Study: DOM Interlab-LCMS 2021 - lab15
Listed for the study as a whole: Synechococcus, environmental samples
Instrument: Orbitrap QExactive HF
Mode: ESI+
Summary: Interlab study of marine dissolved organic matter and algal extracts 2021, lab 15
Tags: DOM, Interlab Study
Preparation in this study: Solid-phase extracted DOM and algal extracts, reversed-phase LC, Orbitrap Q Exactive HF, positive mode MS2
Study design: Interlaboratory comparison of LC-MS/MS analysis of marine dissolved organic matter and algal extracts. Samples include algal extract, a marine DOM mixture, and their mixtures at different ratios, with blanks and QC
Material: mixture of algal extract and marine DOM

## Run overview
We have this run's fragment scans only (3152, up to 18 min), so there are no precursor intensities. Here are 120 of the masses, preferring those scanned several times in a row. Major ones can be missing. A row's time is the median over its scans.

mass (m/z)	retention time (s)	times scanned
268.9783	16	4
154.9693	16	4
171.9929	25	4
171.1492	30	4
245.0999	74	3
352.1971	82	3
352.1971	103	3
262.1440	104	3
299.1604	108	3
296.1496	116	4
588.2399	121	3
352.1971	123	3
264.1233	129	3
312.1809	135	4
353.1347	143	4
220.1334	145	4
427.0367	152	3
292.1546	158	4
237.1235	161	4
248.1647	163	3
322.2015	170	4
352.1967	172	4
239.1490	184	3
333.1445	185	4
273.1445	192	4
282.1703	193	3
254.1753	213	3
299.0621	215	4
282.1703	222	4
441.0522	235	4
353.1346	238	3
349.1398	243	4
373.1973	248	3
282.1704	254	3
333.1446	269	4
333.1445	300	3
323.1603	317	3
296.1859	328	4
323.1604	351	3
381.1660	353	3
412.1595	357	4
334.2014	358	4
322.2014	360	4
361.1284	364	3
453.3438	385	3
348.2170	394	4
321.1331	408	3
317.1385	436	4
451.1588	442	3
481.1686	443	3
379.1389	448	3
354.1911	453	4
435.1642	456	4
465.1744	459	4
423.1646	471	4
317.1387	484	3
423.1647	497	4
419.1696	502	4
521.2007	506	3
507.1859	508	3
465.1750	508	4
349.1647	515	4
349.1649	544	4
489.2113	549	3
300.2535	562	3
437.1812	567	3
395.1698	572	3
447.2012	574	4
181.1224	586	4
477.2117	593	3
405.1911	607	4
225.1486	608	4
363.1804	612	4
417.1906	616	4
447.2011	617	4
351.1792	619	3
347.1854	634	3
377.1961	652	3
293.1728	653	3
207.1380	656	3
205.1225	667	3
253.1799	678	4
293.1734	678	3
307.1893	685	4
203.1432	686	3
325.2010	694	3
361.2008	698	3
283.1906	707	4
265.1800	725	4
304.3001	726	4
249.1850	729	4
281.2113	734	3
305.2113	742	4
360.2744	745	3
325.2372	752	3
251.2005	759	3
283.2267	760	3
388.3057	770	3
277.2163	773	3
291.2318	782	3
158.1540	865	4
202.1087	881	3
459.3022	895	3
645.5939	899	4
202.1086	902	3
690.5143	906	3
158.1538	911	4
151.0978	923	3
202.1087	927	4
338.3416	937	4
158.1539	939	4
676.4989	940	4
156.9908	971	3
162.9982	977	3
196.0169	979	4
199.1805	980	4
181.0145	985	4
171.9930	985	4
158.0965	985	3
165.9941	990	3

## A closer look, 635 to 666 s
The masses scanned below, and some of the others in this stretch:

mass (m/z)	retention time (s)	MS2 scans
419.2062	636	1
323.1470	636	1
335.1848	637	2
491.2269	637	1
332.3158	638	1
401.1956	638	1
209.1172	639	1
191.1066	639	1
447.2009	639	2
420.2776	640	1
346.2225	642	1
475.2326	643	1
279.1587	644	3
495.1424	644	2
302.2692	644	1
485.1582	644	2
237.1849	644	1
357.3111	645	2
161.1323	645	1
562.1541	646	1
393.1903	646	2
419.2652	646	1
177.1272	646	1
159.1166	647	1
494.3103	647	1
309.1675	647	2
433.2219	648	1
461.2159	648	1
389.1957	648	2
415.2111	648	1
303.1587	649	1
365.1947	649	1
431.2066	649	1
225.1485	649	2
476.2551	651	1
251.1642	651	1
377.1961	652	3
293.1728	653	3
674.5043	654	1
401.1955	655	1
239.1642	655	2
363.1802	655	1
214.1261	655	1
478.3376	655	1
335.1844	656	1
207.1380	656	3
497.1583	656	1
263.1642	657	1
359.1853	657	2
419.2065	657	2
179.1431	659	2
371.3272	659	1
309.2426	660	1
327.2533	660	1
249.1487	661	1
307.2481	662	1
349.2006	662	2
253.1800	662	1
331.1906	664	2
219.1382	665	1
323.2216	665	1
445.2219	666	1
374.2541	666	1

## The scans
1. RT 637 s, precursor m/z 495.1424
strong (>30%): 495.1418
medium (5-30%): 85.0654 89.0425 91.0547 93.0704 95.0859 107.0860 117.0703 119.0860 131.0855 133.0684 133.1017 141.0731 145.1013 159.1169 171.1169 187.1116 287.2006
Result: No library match. Tentative formulas, best first: C22H27N2O9S+, score 0.09. Low-mass fragments fit 171.1169 C13H15+, 159.1169 C12H15+, 145.1013 C11H13+, 133.1017 C10H13+, 131.0855 C10H11+, 119.0860 C9H11+, 117.0703 C9H9+, 107.0860 C8H11+, 95.0859 C7H11+, 93.0704 C7H9+, 91.0547 C7H7+, 85.0654 C5H9O+. Often a marker: 91.0547 (benzyl or tropylium); isomers are possible.

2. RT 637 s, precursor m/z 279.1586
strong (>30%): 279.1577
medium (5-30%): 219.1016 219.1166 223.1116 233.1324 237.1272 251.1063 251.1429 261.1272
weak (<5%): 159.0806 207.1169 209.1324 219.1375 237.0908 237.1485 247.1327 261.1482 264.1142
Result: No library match. No confident formula. Precursor loses H2O to 261.1482, CH4O to 247.1327, C2H2O to 237.1485, C2H4O2 to 219.1375. Low-mass fragments fit 159.0806 C11H11O+.

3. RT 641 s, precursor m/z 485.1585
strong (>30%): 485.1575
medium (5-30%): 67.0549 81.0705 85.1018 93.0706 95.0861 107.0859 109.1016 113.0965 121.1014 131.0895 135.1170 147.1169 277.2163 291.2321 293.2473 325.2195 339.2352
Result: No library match. No confident formula. Low-mass fragments fit 147.1169 C11H15+, 135.1170 C10H15+, 121.1014 C9H13+, 113.0965 C7H13O+, 109.1016 C8H13+, 107.0859 C8H11+, 95.0861 C7H11+, 93.0706 C7H9+, 85.1018 C6H13+, 81.0705 C6H9+.

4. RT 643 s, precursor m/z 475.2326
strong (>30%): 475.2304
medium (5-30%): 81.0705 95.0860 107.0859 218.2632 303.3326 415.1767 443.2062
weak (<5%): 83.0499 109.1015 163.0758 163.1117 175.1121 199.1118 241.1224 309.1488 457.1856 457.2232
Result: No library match. No confident formula. Precursor loses H2O to 457.2232, CH4O to 443.2062. Low-mass fragments fit 163.1117 C11H15O+, 109.1015 C8H13+, 107.0859 C8H11+, 95.0860 C7H11+, 81.0705 C6H9+.

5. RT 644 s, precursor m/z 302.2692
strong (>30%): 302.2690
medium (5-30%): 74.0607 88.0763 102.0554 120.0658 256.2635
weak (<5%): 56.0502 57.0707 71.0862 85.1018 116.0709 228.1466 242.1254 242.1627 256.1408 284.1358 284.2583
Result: Likely formula C17H35NO3 ([M+H]+, ion C17H36NO3+). Class: Carboxylic acids and derivatives.
Peak formulas, by exact mass: 302.2690 = precursor; 284.2583 = C17H34NO2+ (loss of H2O); 256.2635 = C16H34NO+ (loss of CH2O2); 120.0658 = C4H10NO3+; 116.0709 = C5H10NO2+; 102.0554 = C4H8NO2+; 88.0763 = C4H10NO+; 85.1018 = C6H13+; 74.0607 = C3H8NO+; 71.0862 = C5H11+; 57.0707 = C4H9+; 56.0502 = C3H6N+
Structure candidates for C17H35NO3 [M+H]+, most likely first: CCCCCCCCCCCCCNC(C(=O)O)C(C)O, p=10%; none of these, p=90%

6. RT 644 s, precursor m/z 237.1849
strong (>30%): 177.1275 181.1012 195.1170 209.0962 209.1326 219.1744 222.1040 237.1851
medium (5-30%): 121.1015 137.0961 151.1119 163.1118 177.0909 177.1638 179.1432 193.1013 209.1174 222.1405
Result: Likely formula C15H24O2 ([M+H]+, ion C15H25O2+).

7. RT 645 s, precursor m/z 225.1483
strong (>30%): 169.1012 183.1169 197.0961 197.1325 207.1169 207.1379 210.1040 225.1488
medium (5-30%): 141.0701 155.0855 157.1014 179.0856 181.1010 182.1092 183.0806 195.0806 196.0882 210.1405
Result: Likely formula C13H20O3 ([M+H]+, ion C13H21O3+).

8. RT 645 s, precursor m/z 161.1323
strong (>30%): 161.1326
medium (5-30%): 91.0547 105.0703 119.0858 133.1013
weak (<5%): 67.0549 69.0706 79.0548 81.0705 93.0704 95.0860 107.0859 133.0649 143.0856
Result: The ion is C12H17+.
Peak formulas, by exact mass: 161.1326 = precursor; 133.1013 = C10H13+ (loss of C2H4); 119.0858 = C9H11+ (loss of C3H6); 107.0859 = C8H11+ (loss of C4H6); 105.0703 = C8H9+ (loss of C4H8); 95.0860 = C7H11+ (loss of C5H6); 93.0704 = C7H9+ (loss of C5H8); 91.0547 = C7H7+ (loss of C5H10); 81.0705 = C6H9+ (loss of C6H8); 79.0548 = C6H7+ (loss of C6H10); 69.0706 = C5H9+ (loss of C7H8); 67.0549 = C5H7+ (loss of C7H10)

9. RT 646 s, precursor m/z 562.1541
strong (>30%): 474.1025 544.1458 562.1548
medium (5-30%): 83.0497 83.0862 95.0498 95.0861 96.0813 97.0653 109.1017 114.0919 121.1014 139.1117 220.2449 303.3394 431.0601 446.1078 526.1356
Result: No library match. No confident formula. Precursor loses H2O to 544.1458. Low-mass fragments fit 139.1117 C9H15O+, 121.1014 C9H13+, 114.0919 C6H12NO+, 109.1017 C8H13+, 97.0653 C6H9O+, 96.0813 C6H10N+, 95.0861 C7H11+, 95.0498 C6H7O+, 83.0497 C5H7O+.

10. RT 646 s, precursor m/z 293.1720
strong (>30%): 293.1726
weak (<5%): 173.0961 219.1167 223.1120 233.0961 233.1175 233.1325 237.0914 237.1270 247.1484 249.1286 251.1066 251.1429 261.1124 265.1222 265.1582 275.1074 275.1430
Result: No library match. No confident formula.

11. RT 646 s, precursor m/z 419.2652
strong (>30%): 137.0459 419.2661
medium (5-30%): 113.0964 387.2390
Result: Likely formula C22H34N4O4 ([M+H]+, ion C22H35N4O4+).
Peak formulas, by exact mass: 419.2661 = precursor; 387.2390 = C21H31N4O3+ (loss of CH4O); 137.0459 = C5H5N4O+; 113.0964 = C7H13O+

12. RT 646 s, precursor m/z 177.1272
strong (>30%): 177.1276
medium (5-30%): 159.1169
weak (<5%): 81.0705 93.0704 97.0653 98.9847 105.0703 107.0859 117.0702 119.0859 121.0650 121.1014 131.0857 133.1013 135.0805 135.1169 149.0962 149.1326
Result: The ion is C12H17O+.
Peak formulas, by exact mass: 177.1276 = precursor; 159.1169 = C12H15+ (loss of H2O); 149.1326 = C11H17+ (loss of CO); 149.0962 = C10H13O+ (loss of C2H4); 135.1169 = C10H15+ (loss of C2H2O); 135.0805 = C9H11O+ (loss of C3H6); 133.1013 = C10H13+ (loss of C2H4O); 131.0857 = C10H11+ (loss of C2H6O); 121.1014 = C9H13+ (loss of C3H4O); 121.0650 = C8H9O+ (loss of C4H8); 119.0859 = C9H11+ (loss of C3H6O); 117.0702 = C9H9+ (loss of C3H8O); 107.0859 = C8H11+ (loss of C4H6O); 105.0703 = C8H9+ (loss of C4H8O); 97.0653 = C6H9O+ (loss of C6H8); 93.0704 = C7H9+ (loss of C5H8O); 81.0705 = C6H9+ (loss of C6H8O)

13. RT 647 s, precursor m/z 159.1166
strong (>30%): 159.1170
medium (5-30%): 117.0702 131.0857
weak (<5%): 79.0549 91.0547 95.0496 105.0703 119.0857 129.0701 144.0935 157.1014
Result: The ion is C12H15+.
Peak formulas, by exact mass: 159.1170 = precursor; 144.0935 = C11H12+•; 131.0857 = C10H11+ (loss of C2H4); 129.0701 = C10H9+ (loss of C2H6); 119.0857 = C9H11+ (loss of C3H4); 117.0702 = C9H9+ (loss of C3H6); 105.0703 = C8H9+ (loss of C4H6); 91.0547 = C7H7+ (loss of C5H8); 79.0549 = C6H7+ (loss of C6H8)

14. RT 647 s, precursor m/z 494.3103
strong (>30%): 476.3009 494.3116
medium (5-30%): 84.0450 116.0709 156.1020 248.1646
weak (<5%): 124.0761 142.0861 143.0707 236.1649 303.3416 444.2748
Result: The ion is C27H44NO7+.
Peak formulas, by exact mass: 494.3116 = precursor; 476.3009 = C27H42NO6+ (loss of H2O); 444.2748 = C26H38NO5+; 248.1646 = C15H22NO2+; 236.1649 = C14H22NO2+; 156.1020 = C8H14NO2+; 143.0707 = C7H11O3+; 142.0861 = C7H12NO2+; 124.0761 = C7H10NO+; 116.0709 = C5H10NO2+; 84.0450 = C4H6NO+

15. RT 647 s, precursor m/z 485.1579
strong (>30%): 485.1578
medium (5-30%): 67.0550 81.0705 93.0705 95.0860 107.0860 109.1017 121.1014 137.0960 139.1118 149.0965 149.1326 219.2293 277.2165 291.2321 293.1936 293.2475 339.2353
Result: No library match. No confident formula. Low-mass fragments fit 149.1326 C11H17+, 149.0965 C10H13O+, 139.1118 C9H15O+, 137.0960 C9H13O+, 121.1014 C9H13+, 109.1017 C8H13+, 107.0860 C8H11+, 95.0860 C7H11+, 93.0705 C7H9+, 81.0705 C6H9+.

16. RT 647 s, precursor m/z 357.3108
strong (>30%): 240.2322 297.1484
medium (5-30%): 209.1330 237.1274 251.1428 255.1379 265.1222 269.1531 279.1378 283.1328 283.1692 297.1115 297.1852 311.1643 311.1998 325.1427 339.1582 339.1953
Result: Likely formula C20H40N2O3 ([M+H]+, ion C20H41N2O3+).

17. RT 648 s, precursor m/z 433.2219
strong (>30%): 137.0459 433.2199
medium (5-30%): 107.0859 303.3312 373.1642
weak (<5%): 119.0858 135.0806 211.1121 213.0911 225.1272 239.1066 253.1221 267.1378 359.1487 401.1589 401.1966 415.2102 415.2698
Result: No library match. Tentative formulas, best first: C23H28F3N4O+, score 0.85. The first would be C23H27F3N4O as [M+H]+. Under C23H28F3N4O+: assigned ions: 415.2102 C23H26F3N4+, 401.1966 C22H24F3N4+, 373.1642 C20H20F3N4+, 359.1487 C19H18F3N4+, 225.1272 C16H17O+, 211.1121 C15H15O+, 137.0459 C5H5N4O+, 135.0806 C9H11O+, 119.0858 C9H11+, 107.0859 C8H11+. Precursor loses CH4O to 401.1966.

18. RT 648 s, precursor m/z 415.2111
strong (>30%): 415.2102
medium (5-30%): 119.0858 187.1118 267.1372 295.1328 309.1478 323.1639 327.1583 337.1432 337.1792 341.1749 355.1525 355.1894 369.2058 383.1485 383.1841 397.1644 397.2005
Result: The ion is C24H31O6+.

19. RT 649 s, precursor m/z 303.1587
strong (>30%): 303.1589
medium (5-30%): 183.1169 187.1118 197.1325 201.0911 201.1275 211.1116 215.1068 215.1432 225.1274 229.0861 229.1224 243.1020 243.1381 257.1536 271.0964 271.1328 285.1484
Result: The ion is C18H23O4+.
Peak formulas, by exact mass: 303.1589 = precursor; 285.1484 = C18H21O3+ (loss of H2O); 271.1328 = C17H19O3+ (loss of CH4O); 257.1536 = C17H21O2+ (loss of CH2O2); 243.1381 = C16H19O2+ (loss of C2H4O2); 243.1020 = C15H15O3+ (loss of C3H8O); 229.1224 = C15H17O2+ (loss of C3H6O2); 229.0861 = C14H13O3+ (loss of C4H10O); 225.1274 = C16H17O+ (loss of C2H6O3); 215.1432 = C15H19O+ (loss of C3H4O3); 215.1068 = C14H15O2+ (loss of C4H8O2); 211.1116 = C15H15O+ (loss of C3H8O3); 201.1275 = C14H17O+; 201.0911 = C13H13O2+; 197.1325 = C15H17+; 187.1118 = C13H15O+; 183.1169 = C14H15+

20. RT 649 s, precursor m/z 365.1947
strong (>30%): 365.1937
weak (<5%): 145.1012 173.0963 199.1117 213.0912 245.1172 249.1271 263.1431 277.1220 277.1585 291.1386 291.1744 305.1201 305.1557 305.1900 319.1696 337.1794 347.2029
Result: Likely metal adduct ion.

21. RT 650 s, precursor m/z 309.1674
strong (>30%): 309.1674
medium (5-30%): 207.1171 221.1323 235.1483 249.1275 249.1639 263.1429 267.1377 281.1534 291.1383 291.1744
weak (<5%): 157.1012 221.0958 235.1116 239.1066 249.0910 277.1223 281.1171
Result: Reads as calcium adduct ion (CaC15H29N2S+).

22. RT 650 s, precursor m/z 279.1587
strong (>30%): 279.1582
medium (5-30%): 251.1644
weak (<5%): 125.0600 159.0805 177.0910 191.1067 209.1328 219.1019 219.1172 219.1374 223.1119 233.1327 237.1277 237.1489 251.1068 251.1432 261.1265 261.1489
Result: The ion is C16H23O4+.
Peak formulas, by exact mass: 279.1582 = precursor; 261.1489 = C16H21O3+ (loss of H2O); 251.1644 = C15H23O3+ (loss of CO); 237.1489 = C14H21O3+ (loss of C2H2O); 219.1019 = C13H15O3+ (loss of C3H8O); 191.1067 = C12H15O2+ (loss of C4H8O2); 177.0910 = C11H13O2+; 159.0805 = C11H11O+; 125.0600 = C7H9O2+

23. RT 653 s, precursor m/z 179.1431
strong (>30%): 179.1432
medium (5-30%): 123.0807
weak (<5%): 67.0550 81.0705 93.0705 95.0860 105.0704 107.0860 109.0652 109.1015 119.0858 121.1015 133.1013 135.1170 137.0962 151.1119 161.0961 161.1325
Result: The ion is C12H19O+.
Peak formulas, by exact mass: 179.1432 = precursor; 161.1325 = C12H17+ (loss of H2O); 151.1119 = C10H15O+ (loss of C2H4); 137.0962 = C9H13O+ (loss of C3H6); 135.1170 = C10H15+ (loss of C2H4O); 133.1013 = C10H13+ (loss of C2H6O); 123.0807 = C8H11O+ (loss of C4H8); 121.1015 = C9H13+ (loss of C3H6O); 119.0858 = C9H11+ (loss of C3H8O); 109.1015 = C8H13+ (loss of C4H6O); 109.0652 = C7H9O+ (loss of C5H10); 107.0860 = C8H11+ (loss of C4H8O); 105.0704 = C8H9+ (loss of C4H10O); 95.0860 = C7H11+ (loss of C5H8O); 93.0705 = C7H9+ (loss of C5H10O); 81.0705 = C6H9+ (loss of C6H10O); 67.0550 = C5H7+

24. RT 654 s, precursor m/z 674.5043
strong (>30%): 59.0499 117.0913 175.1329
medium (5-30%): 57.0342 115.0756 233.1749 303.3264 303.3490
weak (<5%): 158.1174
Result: C33H68O12, seen as [M+NH4]+; assigned to PPG (11), CC(O)COC(C)COC(C)COC(C)COC(C)COC(C)COC(C)COC(C)COC(C)COC(C)COC(C)CO. Class: Organooxygen compounds.
Peak formulas, by exact mass: 233.1749 = C12H25O4+; 175.1329 = C9H19O3+; 158.1174 = C8H16NO2+; 117.0913 = C6H13O2+; 115.0756 = C6H11O2+; 59.0499 = C3H7O+; 57.0342 = C3H5O+
Structure candidates for C33H68O12 [M+NH4]+, most likely first: PPG (11), CC(O)COC(C)COC(C)COC(C)COC(C)COC(C)COC(C)COC(C)COC(C)COC(C)COC(C)CO, p=91%; none of these, p=9%

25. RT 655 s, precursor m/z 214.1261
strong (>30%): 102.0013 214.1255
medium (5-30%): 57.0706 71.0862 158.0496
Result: C11H19NOS, seen as [M+H]+; assigned to Octhilinone, CCCCCCCCn1sccc1=O.
Peak formulas, by exact mass: 214.1255 = precursor; 102.0013 = C3H4NOS+; 71.0862 = C5H11+ from *CCCCC; 57.0706 = C4H9+ from *CCCC
Structure candidates for C11H19NOS [M+H]+, most likely first: Octhilinone, CCCCCCCCn1sccc1=O, p=96%; none of these, p=4%

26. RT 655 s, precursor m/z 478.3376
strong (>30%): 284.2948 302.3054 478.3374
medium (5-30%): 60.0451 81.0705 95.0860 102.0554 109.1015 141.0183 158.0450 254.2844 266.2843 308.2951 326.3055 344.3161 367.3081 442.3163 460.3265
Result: Likely formula C24H47NO8 ([M+H]+, ion C24H48NO8+).
Peak formulas, by exact mass: 478.3374 = precursor; 442.3163 = C24H44NO6+ (loss of 2 H2O); 344.3161 = C20H42NO3+; 326.3055 = C20H40NO2+; 308.2951 = C20H38NO+; 302.3054 = C18H40NO2+; 284.2948 = C18H38NO+; 266.2843 = C18H36N+; 254.2844 = C17H36N+; 158.0450 = C6H8NO4+; 141.0183 = C6H5O4+; 109.1015 = C8H13+; 102.0554 = C4H8NO2+; 95.0860 = C7H11+; 81.0705 = C6H9+; 60.0451 = C2H6NO+

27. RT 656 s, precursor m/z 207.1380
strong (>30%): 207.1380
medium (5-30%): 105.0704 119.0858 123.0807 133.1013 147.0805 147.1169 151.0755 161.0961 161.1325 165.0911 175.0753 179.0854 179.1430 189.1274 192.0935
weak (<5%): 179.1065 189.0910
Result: The ion is C13H19O2+.
Peak formulas, by exact mass: 207.1380 = precursor; 189.1274 = C13H17O+ (loss of H2O); 179.1430 = C12H19O+ (loss of CO); 179.1065 = C11H15O2+ (loss of C2H4); 165.0911 = C10H13O2+ (loss of C3H6); 161.1325 = C12H17+ (loss of CH2O2); 161.0961 = C11H13O+ (loss of C2H6O); 151.0755 = C9H11O2+ (loss of C4H8); 147.1169 = C11H15+ (loss of C2H4O2); 147.0805 = C10H11O+ (loss of C3H8O); 133.1013 = C10H13+ (loss of C3H6O2); 123.0807 = C8H11O+ (loss of C5H8O); 119.0858 = C9H11+ (loss of C4H8O2); 105.0704 = C8H9+

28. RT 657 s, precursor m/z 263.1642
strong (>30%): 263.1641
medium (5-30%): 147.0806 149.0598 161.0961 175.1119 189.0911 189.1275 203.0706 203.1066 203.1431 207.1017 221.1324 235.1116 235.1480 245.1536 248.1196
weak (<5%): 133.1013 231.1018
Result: The ion is C16H23O3+.
Peak formulas, by exact mass: 263.1641 = precursor; 245.1536 = C16H21O2+ (loss of H2O); 207.1017 = C12H15O3+ (loss of C4H8); 203.1431 = C14H19O+ (loss of C2H4O2); 203.1066 = C13H15O2+ (loss of C3H8O); 189.1275 = C13H17O+ (loss of C3H6O2); 189.0911 = C12H13O2+ (loss of C4H10O); 175.1119 = C12H15O+ (loss of C4H8O2); 161.0961 = C11H13O+; 149.0598 = C9H9O2+; 147.0806 = C10H11O+; 133.1013 = C10H13+

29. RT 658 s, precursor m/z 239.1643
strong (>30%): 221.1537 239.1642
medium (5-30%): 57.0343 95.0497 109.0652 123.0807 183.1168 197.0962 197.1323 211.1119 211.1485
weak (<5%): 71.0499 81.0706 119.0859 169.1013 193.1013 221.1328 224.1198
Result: The ion is C14H23O3+.
Peak formulas, by exact mass: 239.1642 = precursor; 221.1537 = C14H21O2+ (loss of H2O); 169.1013 = C13H13+; 123.0807 = C8H11O+; 119.0859 = C9H11+; 109.0652 = C7H9O+; 95.0497 = C6H7O+; 81.0706 = C6H9+; 71.0499 = C4H7O+; 57.0343 = C3H5O+

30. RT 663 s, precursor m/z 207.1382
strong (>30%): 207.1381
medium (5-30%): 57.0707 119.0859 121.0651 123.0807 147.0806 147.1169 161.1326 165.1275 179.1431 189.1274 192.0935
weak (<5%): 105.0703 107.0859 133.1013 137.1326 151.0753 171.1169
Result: The ion is C13H19O2+.
Peak formulas, by exact mass: 207.1381 = precursor; 189.1274 = C13H17O+ (loss of H2O); 179.1431 = C12H19O+ (loss of CO); 171.1169 = C13H15+ (loss of 2 H2O); 165.1275 = C11H17O+ (loss of C2H2O); 161.1326 = C12H17+ (loss of CH2O2); 151.0753 = C9H11O2+ (loss of C4H8); 147.1169 = C11H15+ (loss of C2H4O2); 147.0806 = C10H11O+ (loss of C3H8O); 137.1326 = C10H17+ (loss of C3H2O2); 133.1013 = C10H13+ (loss of C3H6O2); 123.0807 = C8H11O+ (loss of C5H8O); 121.0651 = C8H9O+ (loss of C5H10O); 119.0859 = C9H11+ (loss of C4H8O2); 107.0859 = C8H11+; 105.0703 = C8H9+; 57.0707 = C4H9+

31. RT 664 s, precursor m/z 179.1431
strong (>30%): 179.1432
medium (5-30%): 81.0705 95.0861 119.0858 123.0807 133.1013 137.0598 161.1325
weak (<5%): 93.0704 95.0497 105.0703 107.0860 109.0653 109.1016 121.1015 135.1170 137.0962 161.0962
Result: Likely formula C12H18O ([M+H]+, ion C12H19O+).
Peak formulas, by exact mass: 179.1432 = precursor; 161.1325 = C12H17+ (loss of H2O); 137.0962 = C9H13O+ (loss of C3H6); 135.1170 = C10H15+ (loss of C2H4O); 133.1013 = C10H13+ (loss of C2H6O); 123.0807 = C8H11O+ (loss of C4H8); 121.1015 = C9H13+ (loss of C3H6O); 119.0858 = C9H11+ (loss of C3H8O); 109.1016 = C8H13+ (loss of C4H6O); 109.0653 = C7H9O+ (loss of C5H10); 107.0860 = C8H11+ (loss of C4H8O); 105.0703 = C8H9+ (loss of C4H10O); 95.0861 = C7H11+ (loss of C5H8O); 95.0497 = C6H7O+ (loss of C6H12); 93.0704 = C7H9+ (loss of C5H10O); 81.0705 = C6H9+ (loss of C6H10O)

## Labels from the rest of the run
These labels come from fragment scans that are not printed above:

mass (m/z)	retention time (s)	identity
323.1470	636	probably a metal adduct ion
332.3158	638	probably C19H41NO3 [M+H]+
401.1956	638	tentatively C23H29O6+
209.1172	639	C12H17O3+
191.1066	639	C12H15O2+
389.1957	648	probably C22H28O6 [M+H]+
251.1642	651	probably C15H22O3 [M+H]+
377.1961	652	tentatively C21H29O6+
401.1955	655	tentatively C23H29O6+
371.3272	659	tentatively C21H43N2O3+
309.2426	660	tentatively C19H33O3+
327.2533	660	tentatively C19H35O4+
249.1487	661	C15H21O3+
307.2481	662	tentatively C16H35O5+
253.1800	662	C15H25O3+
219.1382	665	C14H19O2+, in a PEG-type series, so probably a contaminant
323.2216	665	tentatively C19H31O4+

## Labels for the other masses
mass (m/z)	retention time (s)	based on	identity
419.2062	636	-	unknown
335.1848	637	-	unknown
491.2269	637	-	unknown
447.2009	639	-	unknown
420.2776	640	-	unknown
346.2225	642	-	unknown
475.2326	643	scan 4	unknown
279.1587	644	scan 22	C16H23O4+
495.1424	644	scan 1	unknown
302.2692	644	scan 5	probably C17H35NO3 [M+H]+
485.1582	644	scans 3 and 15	unknown
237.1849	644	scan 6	probably C15H24O2 [M+H]+
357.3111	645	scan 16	probably C20H40N2O3 [M+H]+
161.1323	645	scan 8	C12H17+
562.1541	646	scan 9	unknown
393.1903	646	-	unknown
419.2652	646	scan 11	probably C22H34N4O4 [M+H]+
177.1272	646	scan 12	C12H17O+
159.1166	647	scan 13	C12H15+
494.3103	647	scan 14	C27H44NO7+
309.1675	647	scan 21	probably a calcium adduct ion
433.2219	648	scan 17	unknown
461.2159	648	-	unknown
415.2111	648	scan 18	probably C24H31O6+
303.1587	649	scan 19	C18H23O4+
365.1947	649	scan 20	probably a metal adduct ion
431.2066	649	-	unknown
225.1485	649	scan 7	probably C13H20O3 [M+H]+
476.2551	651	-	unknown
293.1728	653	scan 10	unknown
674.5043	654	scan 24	PPG (11), C33H68O12 [M+NH4]+, usually a lab contaminant
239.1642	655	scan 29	C14H23O3+
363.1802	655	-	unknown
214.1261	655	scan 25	Octhilinone, C11H19NOS [M+H]+, usually a lab contaminant
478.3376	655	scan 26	probably C24H47NO8 [M+H]+
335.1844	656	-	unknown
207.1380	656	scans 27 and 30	C13H19O2+
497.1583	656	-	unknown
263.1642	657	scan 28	C16H23O3+, in a PEG-type series, so probably a contaminant
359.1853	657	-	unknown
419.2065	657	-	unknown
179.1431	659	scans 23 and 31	probably C12H18O [M+H]+
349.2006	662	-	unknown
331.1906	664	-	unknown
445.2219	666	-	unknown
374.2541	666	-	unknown